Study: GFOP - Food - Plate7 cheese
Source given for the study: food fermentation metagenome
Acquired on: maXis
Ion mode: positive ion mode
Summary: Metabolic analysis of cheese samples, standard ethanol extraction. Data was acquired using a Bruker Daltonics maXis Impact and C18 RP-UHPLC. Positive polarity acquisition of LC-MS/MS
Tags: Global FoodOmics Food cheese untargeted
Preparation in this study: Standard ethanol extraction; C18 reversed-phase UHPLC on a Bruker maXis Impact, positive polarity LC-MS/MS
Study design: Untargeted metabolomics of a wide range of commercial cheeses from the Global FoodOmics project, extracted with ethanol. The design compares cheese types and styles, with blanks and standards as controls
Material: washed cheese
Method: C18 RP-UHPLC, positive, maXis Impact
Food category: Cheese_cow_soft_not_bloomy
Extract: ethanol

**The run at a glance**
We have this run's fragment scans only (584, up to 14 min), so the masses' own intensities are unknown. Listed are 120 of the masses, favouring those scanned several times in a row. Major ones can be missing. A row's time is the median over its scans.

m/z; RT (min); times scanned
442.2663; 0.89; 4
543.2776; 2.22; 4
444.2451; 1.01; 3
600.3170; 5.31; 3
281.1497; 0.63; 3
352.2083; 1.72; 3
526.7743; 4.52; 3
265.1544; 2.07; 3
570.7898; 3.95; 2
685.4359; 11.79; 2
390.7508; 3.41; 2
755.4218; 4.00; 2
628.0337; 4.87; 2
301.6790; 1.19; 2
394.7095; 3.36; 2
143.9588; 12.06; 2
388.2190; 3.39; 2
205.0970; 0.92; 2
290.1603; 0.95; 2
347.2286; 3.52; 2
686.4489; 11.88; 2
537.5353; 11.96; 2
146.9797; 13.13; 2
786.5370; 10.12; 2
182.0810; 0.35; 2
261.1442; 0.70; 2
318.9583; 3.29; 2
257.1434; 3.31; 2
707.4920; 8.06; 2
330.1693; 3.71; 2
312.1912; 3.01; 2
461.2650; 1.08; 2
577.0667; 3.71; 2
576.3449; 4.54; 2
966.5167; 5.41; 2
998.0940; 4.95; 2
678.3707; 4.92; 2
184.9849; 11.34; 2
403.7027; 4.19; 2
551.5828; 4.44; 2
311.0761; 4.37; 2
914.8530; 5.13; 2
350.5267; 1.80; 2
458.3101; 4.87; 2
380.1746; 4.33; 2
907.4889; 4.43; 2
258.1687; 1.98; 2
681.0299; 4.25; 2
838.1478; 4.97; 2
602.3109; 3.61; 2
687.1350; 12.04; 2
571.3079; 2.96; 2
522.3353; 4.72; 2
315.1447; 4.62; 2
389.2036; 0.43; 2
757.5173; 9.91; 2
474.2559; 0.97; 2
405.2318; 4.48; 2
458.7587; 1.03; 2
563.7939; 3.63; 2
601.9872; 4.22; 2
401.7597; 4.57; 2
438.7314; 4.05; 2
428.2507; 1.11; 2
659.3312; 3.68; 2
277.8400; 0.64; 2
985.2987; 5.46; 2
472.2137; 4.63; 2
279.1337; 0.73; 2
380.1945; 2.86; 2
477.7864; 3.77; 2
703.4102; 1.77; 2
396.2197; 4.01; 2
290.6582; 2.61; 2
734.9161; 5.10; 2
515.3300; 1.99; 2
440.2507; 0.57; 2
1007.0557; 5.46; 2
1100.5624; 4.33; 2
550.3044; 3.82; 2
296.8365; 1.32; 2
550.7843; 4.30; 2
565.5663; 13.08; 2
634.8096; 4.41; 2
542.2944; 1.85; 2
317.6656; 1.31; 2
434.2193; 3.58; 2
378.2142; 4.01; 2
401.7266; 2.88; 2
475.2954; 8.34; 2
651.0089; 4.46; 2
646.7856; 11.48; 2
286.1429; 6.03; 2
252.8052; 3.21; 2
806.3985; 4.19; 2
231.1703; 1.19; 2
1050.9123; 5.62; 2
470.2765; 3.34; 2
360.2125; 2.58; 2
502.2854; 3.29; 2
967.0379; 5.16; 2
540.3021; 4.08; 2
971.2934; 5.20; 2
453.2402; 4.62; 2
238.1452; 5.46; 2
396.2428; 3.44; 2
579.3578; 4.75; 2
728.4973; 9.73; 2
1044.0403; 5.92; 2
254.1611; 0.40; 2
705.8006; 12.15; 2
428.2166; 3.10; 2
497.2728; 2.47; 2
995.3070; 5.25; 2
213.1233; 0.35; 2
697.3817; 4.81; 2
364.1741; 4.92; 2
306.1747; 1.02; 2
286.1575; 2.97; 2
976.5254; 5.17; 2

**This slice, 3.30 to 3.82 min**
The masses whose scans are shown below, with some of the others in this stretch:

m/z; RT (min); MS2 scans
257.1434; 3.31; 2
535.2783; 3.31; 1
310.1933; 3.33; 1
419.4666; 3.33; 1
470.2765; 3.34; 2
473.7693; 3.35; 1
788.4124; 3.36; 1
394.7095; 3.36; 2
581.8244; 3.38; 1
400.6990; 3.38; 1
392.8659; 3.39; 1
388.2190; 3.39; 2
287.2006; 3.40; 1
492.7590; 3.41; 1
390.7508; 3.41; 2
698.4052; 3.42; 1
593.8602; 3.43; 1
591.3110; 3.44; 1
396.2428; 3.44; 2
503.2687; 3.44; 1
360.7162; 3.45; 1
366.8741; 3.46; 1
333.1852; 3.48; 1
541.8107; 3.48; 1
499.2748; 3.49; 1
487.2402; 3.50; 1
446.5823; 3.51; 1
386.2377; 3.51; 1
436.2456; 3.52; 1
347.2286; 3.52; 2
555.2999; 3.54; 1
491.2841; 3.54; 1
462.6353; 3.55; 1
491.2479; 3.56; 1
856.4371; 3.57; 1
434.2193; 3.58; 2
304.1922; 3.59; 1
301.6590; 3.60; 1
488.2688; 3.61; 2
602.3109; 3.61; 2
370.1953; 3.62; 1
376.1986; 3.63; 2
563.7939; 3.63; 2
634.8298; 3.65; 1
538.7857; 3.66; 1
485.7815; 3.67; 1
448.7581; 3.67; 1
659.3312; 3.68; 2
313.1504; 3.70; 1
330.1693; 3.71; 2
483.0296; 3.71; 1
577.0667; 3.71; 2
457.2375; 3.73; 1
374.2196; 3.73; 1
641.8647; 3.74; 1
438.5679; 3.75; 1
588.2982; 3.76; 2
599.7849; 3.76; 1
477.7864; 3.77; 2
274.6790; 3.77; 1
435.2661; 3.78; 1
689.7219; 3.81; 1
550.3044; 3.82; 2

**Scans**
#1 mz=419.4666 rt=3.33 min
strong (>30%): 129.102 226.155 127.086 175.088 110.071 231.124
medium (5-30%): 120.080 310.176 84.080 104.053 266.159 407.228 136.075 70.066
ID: By mass alone: 110.071 C5H8N3+, 84.080 C5H10N+. Commonly read as 110.071 (histidine immonium), 84.080 (lysine or pipecolate immonium), though other structures fit.

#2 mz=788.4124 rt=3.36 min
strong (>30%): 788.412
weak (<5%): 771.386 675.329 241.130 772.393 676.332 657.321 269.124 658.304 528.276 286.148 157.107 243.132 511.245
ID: Best ion formula, uncertain: C33H58N9O13+. Estimated probability 0.59.
Peak assignments:
- 788.412 C33H58N9O13+ (precursor)
- 772.393 C33H56N8O13+•
- 771.386 C33H55N8O13+ (NH3 lost)
- 675.329 C27H47N8O12+ (C6H11NO lost)
- 511.245 C17H35N8O10+
- 241.130 C10H17N4O3+

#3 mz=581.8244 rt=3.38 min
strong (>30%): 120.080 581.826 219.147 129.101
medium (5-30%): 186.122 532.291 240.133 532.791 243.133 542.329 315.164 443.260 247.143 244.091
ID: Unassigned.

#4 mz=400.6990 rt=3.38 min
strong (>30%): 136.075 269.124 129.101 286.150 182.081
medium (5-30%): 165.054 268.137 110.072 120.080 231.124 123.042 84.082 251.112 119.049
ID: Not annotated.

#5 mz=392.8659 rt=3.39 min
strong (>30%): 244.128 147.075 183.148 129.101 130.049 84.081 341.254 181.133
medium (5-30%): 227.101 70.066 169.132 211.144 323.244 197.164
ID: By mass alone: 147.075 C5H11N2O3+, 130.049 C5H8NO3+, 84.081 C5H10N+, 70.066 C4H8N+. Commonly read as 84.081 (lysine or pipecolate immonium), 70.066 (proline immonium), though other structures fit.

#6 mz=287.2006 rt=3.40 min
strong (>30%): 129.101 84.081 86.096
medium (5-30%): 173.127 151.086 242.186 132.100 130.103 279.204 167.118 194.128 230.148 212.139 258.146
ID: By mass alone: 86.096 C5H12N+, 84.081 C5H10N+. Commonly read as 86.096 (leucine or isoleucine immonium), 84.081 (lysine or pipecolate immonium), though other structures fit.

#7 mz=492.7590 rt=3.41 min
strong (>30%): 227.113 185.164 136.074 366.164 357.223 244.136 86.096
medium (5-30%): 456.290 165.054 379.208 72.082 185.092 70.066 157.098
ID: By mass alone: 86.096 C5H12N+, 70.066 C4H8N+. Commonly read as 86.096 (leucine or isoleucine immonium), 70.066 (proline immonium), though other structures fit.

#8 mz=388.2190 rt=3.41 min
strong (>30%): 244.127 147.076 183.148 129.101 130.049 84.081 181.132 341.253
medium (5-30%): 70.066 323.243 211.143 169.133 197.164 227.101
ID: By mass alone: 147.076 C5H11N2O3+, 130.049 C5H8NO3+, 84.081 C5H10N+, 70.066 C4H8N+. Commonly read as 84.081 (lysine or pipecolate immonium), 70.066 (proline immonium), though other structures fit.

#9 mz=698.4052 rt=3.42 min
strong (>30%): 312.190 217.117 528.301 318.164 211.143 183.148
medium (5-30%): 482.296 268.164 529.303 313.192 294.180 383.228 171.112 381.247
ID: C32H56N7O10+; most likely C32H55N7O10 as [M+H]+. No structure assigned. Estimated probability 0.99. Class: Polypeptides.
Peak assignments:
- 183.148 C10H19N2O+
- 171.112 C8H15N2O2+

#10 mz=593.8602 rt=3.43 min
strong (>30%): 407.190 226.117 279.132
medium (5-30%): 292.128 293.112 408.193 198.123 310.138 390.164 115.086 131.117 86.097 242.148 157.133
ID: By mass alone: 115.086 C5H11N2O+, 86.097 C5H12N+.

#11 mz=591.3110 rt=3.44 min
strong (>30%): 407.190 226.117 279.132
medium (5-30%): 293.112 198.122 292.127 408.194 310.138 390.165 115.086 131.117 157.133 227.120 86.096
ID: C28H43N6O8+; most likely C28H42N6O8 as [M+H]+. No structure assigned. Estimated probability 0.98. Class: Polypeptides.
Peak assignments:
- 390.165 C19H24N3O6+
- 293.112 C14H17N2O5+
- 198.122 C7H14N6O+•
- 157.133 C8H17N2O+
- 131.117 C6H15N2O+
- 115.086 C5H11N2O+
- 86.096 C5H12N+
Ranked candidates for C28H42N6O8 [M+H]+:
- CCC(C)C(NC(=O)C(C)N)C(=O)N1CCCC1C(=O)NC(CCC(N)=O)C(=O)NC(Cc1ccc(O)cc1)C(=O)O (in silico): 0.08
- CC(C)CC(NC(=O)C(C)N)C(=O)N1CCCC1C(=O)NC(CCC(N)=O)C(=O)NC(Cc1ccc(O)cc1)C(=O)O (in silico): 0.06
- other: 0.86

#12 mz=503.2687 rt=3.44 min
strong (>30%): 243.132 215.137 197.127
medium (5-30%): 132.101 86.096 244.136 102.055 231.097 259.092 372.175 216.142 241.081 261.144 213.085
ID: Ion formula C22H39N4O9+; adduct and structure open.

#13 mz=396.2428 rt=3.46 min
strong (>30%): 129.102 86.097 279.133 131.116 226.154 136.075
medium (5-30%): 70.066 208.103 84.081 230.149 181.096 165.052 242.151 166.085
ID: By mass alone: 86.097 C5H12N+, 84.081 C5H10N+, 70.066 C4H8N+. Commonly read as 86.097 (leucine or isoleucine immonium), 84.081 (lysine or pipecolate immonium), 70.066 (proline immonium), though other structures fit.

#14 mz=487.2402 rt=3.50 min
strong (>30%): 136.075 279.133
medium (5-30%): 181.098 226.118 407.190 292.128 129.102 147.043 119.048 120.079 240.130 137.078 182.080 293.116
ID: Not annotated.

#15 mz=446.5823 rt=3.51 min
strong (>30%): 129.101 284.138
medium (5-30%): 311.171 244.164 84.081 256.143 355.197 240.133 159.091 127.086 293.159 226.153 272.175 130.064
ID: By mass alone: 130.064 C9H8N+, 84.081 C5H10N+. Commonly read as 84.081 (lysine or pipecolate immonium), though other structures fit.

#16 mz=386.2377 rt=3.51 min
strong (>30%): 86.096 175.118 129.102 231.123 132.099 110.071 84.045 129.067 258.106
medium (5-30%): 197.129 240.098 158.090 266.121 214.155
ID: By mass alone: 110.071 C5H8N3+, 86.096 C5H12N+, 84.045 C4H6NO+. Commonly read as 110.071 (histidine immonium), 86.096 (leucine or isoleucine immonium), 84.045 (glutamate or glutamine fragment), though other structures fit.

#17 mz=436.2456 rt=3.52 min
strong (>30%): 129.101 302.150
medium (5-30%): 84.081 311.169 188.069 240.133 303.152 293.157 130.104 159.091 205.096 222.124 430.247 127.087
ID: By mass alone: 159.091 C10H11N2+, 127.087 C6H11N2O+, 84.081 C5H10N+. Commonly read as 84.081 (lysine or pipecolate immonium), though other structures fit.

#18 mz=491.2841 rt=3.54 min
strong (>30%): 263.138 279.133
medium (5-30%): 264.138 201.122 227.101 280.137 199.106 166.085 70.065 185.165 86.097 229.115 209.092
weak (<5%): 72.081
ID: Best ion formula, uncertain: C25H39N4O6+. Estimated probability 0.61.
Peak assignments:
- 279.133 C14H19N2O4+
- 263.138 C14H19N2O3+
- 229.115 C5H17N4O6+
- 227.101 C10H15N2O4+
- 209.092 C10H13N2O3+
- 185.165 C10H21N2O+
- 166.085 C9H12NO2+
- 86.097 C5H12N+
- 72.081 C4H10N+
- 70.065 C4H8N+

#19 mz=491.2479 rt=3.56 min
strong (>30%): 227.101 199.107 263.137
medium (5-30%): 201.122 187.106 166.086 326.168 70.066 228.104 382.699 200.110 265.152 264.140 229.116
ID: C24H35N4O7+; most likely C24H34N4O7 as [M+H]+. No structure assigned. Estimated probability 0.94.
Peak assignments:
- 263.137 C14H19N2O3+
- 227.101 C10H15N2O4+
- 199.107 C9H15N2O3+
- 166.086 C9H12NO2+
- 70.066 C4H8N+
Ranked candidates for C24H34N4O7 [M+H]+:
- CC(C)C(NC(=O)C(CCC(=O)O)NC(=O)C1CCCN1)C(=O)NC(Cc1ccccc1)C(=O)O (in silico): 0.13
- other: 0.87

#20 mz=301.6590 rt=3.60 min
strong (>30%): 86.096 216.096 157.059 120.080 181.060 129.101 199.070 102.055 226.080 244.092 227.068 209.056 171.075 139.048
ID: By mass alone: 86.096 C5H12N+. Commonly read as 86.096 (leucine or isoleucine immonium), though other structures fit.

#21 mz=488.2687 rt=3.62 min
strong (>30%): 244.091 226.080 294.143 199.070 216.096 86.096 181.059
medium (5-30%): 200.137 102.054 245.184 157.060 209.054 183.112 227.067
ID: C21H38N5O8+; most likely C21H37N5O8 as [M+H]+. No structure assigned. Estimated probability 1.00. Class: Polypeptides.
Peak assignments:
- 294.143 C14H20N3O4+ (C7H18N2O4 lost)
- 227.067 C9H11N2O5+
- 216.096 C8H14N3O4+
- 199.070 C6H9N5O3+•
- 183.112 C9H15N2O2+
- 181.059 C6H7N5O2+•
- 157.060 C6H9N2O3+
- 102.054 C4H8NO2+
- 86.096 C5H12N+
Ranked candidates for C21H37N5O8 [M+H]+:
- CC(C)CC(NC(=O)C(CC(C)C)NC(=O)C(CC(N)=O)NC(=O)C(N)CCC(=O)O)C(=O)O (in silico): 0.06
- CCC(C)C(NC(=O)C(CC(N)=O)NC(=O)C(N)CCC(=O)O)C(=O)NC(CC(C)C)C(=O)O (in silico): 0.05
- CCC(C)C(NC(=O)C(CC(C)C)NC(=O)C(CC(N)=O)NC(=O)C(N)CCC(=O)O)C(=O)O (in silico): 0.03
- other: 0.86

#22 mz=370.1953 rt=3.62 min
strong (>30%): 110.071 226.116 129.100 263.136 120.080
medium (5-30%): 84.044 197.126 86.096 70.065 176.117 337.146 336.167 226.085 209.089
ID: By mass alone: 110.071 C5H8N3+, 86.096 C5H12N+, 84.044 C4H6NO+, 70.065 C4H8N+. Commonly read as 110.071 (histidine immonium), 86.096 (leucine or isoleucine immonium), 84.044 (glutamate or glutamine fragment), though other structures fit.

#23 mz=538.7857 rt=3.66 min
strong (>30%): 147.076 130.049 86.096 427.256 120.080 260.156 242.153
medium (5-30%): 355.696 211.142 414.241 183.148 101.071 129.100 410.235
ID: By mass alone: 147.076 C5H11N2O3+, 101.071 C4H9N2O+, 86.096 C5H12N+. Commonly read as 86.096 (leucine or isoleucine immonium), though other structures fit.

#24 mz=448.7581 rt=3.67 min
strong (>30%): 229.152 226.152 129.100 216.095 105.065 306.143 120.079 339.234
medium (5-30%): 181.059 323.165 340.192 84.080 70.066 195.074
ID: By mass alone: 105.065 C3H9N2O2+, 84.080 C5H10N+, 70.066 C4H8N+. Commonly read as 84.080 (lysine or pipecolate immonium), 70.066 (proline immonium), though other structures fit.

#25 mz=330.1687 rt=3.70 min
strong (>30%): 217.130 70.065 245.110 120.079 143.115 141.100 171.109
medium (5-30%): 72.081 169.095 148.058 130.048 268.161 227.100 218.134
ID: By mass alone: 72.081 C4H10N+, 70.065 C4H8N+. Commonly read as 70.065 (proline immonium), though other structures fit.

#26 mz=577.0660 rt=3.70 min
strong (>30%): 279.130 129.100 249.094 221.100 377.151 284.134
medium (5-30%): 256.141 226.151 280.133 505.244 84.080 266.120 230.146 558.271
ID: By mass alone: 84.080 C5H10N+.

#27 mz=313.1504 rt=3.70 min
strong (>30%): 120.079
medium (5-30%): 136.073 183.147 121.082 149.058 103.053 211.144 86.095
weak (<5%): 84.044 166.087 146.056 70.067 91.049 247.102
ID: Tentative formulas, best first: C13H21N4O5+ 0.12.

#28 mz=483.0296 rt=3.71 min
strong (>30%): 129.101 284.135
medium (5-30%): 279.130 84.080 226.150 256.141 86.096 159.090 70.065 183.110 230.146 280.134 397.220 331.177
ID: By mass alone: 86.096 C5H12N+, 84.080 C5H10N+, 70.065 C4H8N+. Commonly read as 86.096 (leucine or isoleucine immonium), 84.080 (lysine or pipecolate immonium), though other structures fit.

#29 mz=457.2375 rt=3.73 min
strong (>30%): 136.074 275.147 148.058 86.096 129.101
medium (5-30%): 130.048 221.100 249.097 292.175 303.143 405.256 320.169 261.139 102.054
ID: By mass alone: 102.054 C4H8NO2+, 86.096 C5H12N+. Commonly read as 86.096 (leucine or isoleucine immonium), though other structures fit.

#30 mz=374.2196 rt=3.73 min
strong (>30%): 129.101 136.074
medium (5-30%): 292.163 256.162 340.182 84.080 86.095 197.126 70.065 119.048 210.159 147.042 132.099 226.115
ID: By mass alone: 86.095 C5H12N+, 84.080 C5H10N+, 70.065 C4H8N+. Commonly read as 86.095 (leucine or isoleucine immonium), 84.080 (lysine or pipecolate immonium), 70.065 (proline immonium), though other structures fit.

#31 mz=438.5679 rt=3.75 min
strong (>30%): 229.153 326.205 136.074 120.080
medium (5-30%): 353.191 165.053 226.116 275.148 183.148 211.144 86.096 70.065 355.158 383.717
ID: By mass alone: 86.096 C5H12N+, 70.065 C4H8N+. Commonly read as 86.096 (leucine or isoleucine immonium), 70.065 (proline immonium), though other structures fit.

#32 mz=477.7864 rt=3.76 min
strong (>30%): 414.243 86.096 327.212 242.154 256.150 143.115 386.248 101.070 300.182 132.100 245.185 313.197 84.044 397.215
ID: By mass alone: 101.070 C4H9N2O+, 86.096 C5H12N+, 84.044 C4H6NO+. Commonly read as 86.096 (leucine or isoleucine immonium), 84.044 (glutamate or glutamine fragment), though other structures fit.

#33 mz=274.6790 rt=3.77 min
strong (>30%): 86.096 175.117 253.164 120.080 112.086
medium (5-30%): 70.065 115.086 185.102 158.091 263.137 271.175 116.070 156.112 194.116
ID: By mass alone: 70.065 C4H8N+. Commonly read as 70.065 (proline immonium), though other structures fit.

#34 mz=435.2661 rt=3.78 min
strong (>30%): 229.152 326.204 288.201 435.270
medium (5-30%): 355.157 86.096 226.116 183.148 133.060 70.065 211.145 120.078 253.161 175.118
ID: By mass alone: 86.096 C5H12N+, 70.065 C4H8N+. Commonly read as 86.096 (leucine or isoleucine immonium), 70.065 (proline immonium), though other structures fit.

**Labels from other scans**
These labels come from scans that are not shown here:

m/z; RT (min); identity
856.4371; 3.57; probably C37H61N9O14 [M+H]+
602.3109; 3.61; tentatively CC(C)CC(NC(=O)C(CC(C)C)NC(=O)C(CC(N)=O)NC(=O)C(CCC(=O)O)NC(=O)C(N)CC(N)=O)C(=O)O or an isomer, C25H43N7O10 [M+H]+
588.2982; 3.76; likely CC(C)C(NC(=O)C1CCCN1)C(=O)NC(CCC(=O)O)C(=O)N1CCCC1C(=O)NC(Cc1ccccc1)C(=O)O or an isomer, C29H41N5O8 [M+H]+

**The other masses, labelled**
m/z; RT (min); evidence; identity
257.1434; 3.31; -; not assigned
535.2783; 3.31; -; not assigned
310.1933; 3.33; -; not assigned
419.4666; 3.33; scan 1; not assigned
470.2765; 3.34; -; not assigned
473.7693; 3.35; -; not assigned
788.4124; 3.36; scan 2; tentatively C33H58N9O13+
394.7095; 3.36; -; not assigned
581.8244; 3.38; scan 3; not assigned
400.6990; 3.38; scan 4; not assigned
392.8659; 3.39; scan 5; not assigned
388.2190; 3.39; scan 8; not assigned
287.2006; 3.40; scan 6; not assigned
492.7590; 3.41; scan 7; not assigned
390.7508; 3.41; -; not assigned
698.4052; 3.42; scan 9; probably C32H55N7O10 [M+H]+
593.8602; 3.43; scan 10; not assigned
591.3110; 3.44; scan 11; probably C28H42N6O8 [M+H]+
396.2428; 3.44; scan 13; not assigned
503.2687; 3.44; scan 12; probably C22H39N4O9+
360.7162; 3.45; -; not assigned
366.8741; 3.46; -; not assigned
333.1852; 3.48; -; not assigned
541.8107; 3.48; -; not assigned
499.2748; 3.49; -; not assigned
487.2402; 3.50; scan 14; not assigned
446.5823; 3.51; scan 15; not assigned
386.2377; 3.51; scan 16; not assigned
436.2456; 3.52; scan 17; not assigned
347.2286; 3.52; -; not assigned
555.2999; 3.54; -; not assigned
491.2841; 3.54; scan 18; tentatively C25H39N4O6+
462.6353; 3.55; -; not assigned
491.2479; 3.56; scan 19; probably C24H34N4O7 [M+H]+
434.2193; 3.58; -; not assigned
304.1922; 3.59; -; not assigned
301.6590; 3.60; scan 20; not assigned
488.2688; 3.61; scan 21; probably C21H37N5O8 [M+H]+
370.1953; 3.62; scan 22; not assigned
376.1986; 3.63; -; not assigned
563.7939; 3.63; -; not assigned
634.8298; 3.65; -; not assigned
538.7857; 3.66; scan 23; not assigned
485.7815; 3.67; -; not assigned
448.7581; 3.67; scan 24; not assigned
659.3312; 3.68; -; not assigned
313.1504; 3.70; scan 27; not assigned
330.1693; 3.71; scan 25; not assigned
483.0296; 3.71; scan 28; not assigned
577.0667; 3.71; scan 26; not assigned
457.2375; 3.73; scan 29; not assigned
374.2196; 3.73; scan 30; not assigned
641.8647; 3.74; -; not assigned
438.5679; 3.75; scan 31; not assigned
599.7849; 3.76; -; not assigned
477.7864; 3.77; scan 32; not assigned
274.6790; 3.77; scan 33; not assigned
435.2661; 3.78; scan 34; not assigned
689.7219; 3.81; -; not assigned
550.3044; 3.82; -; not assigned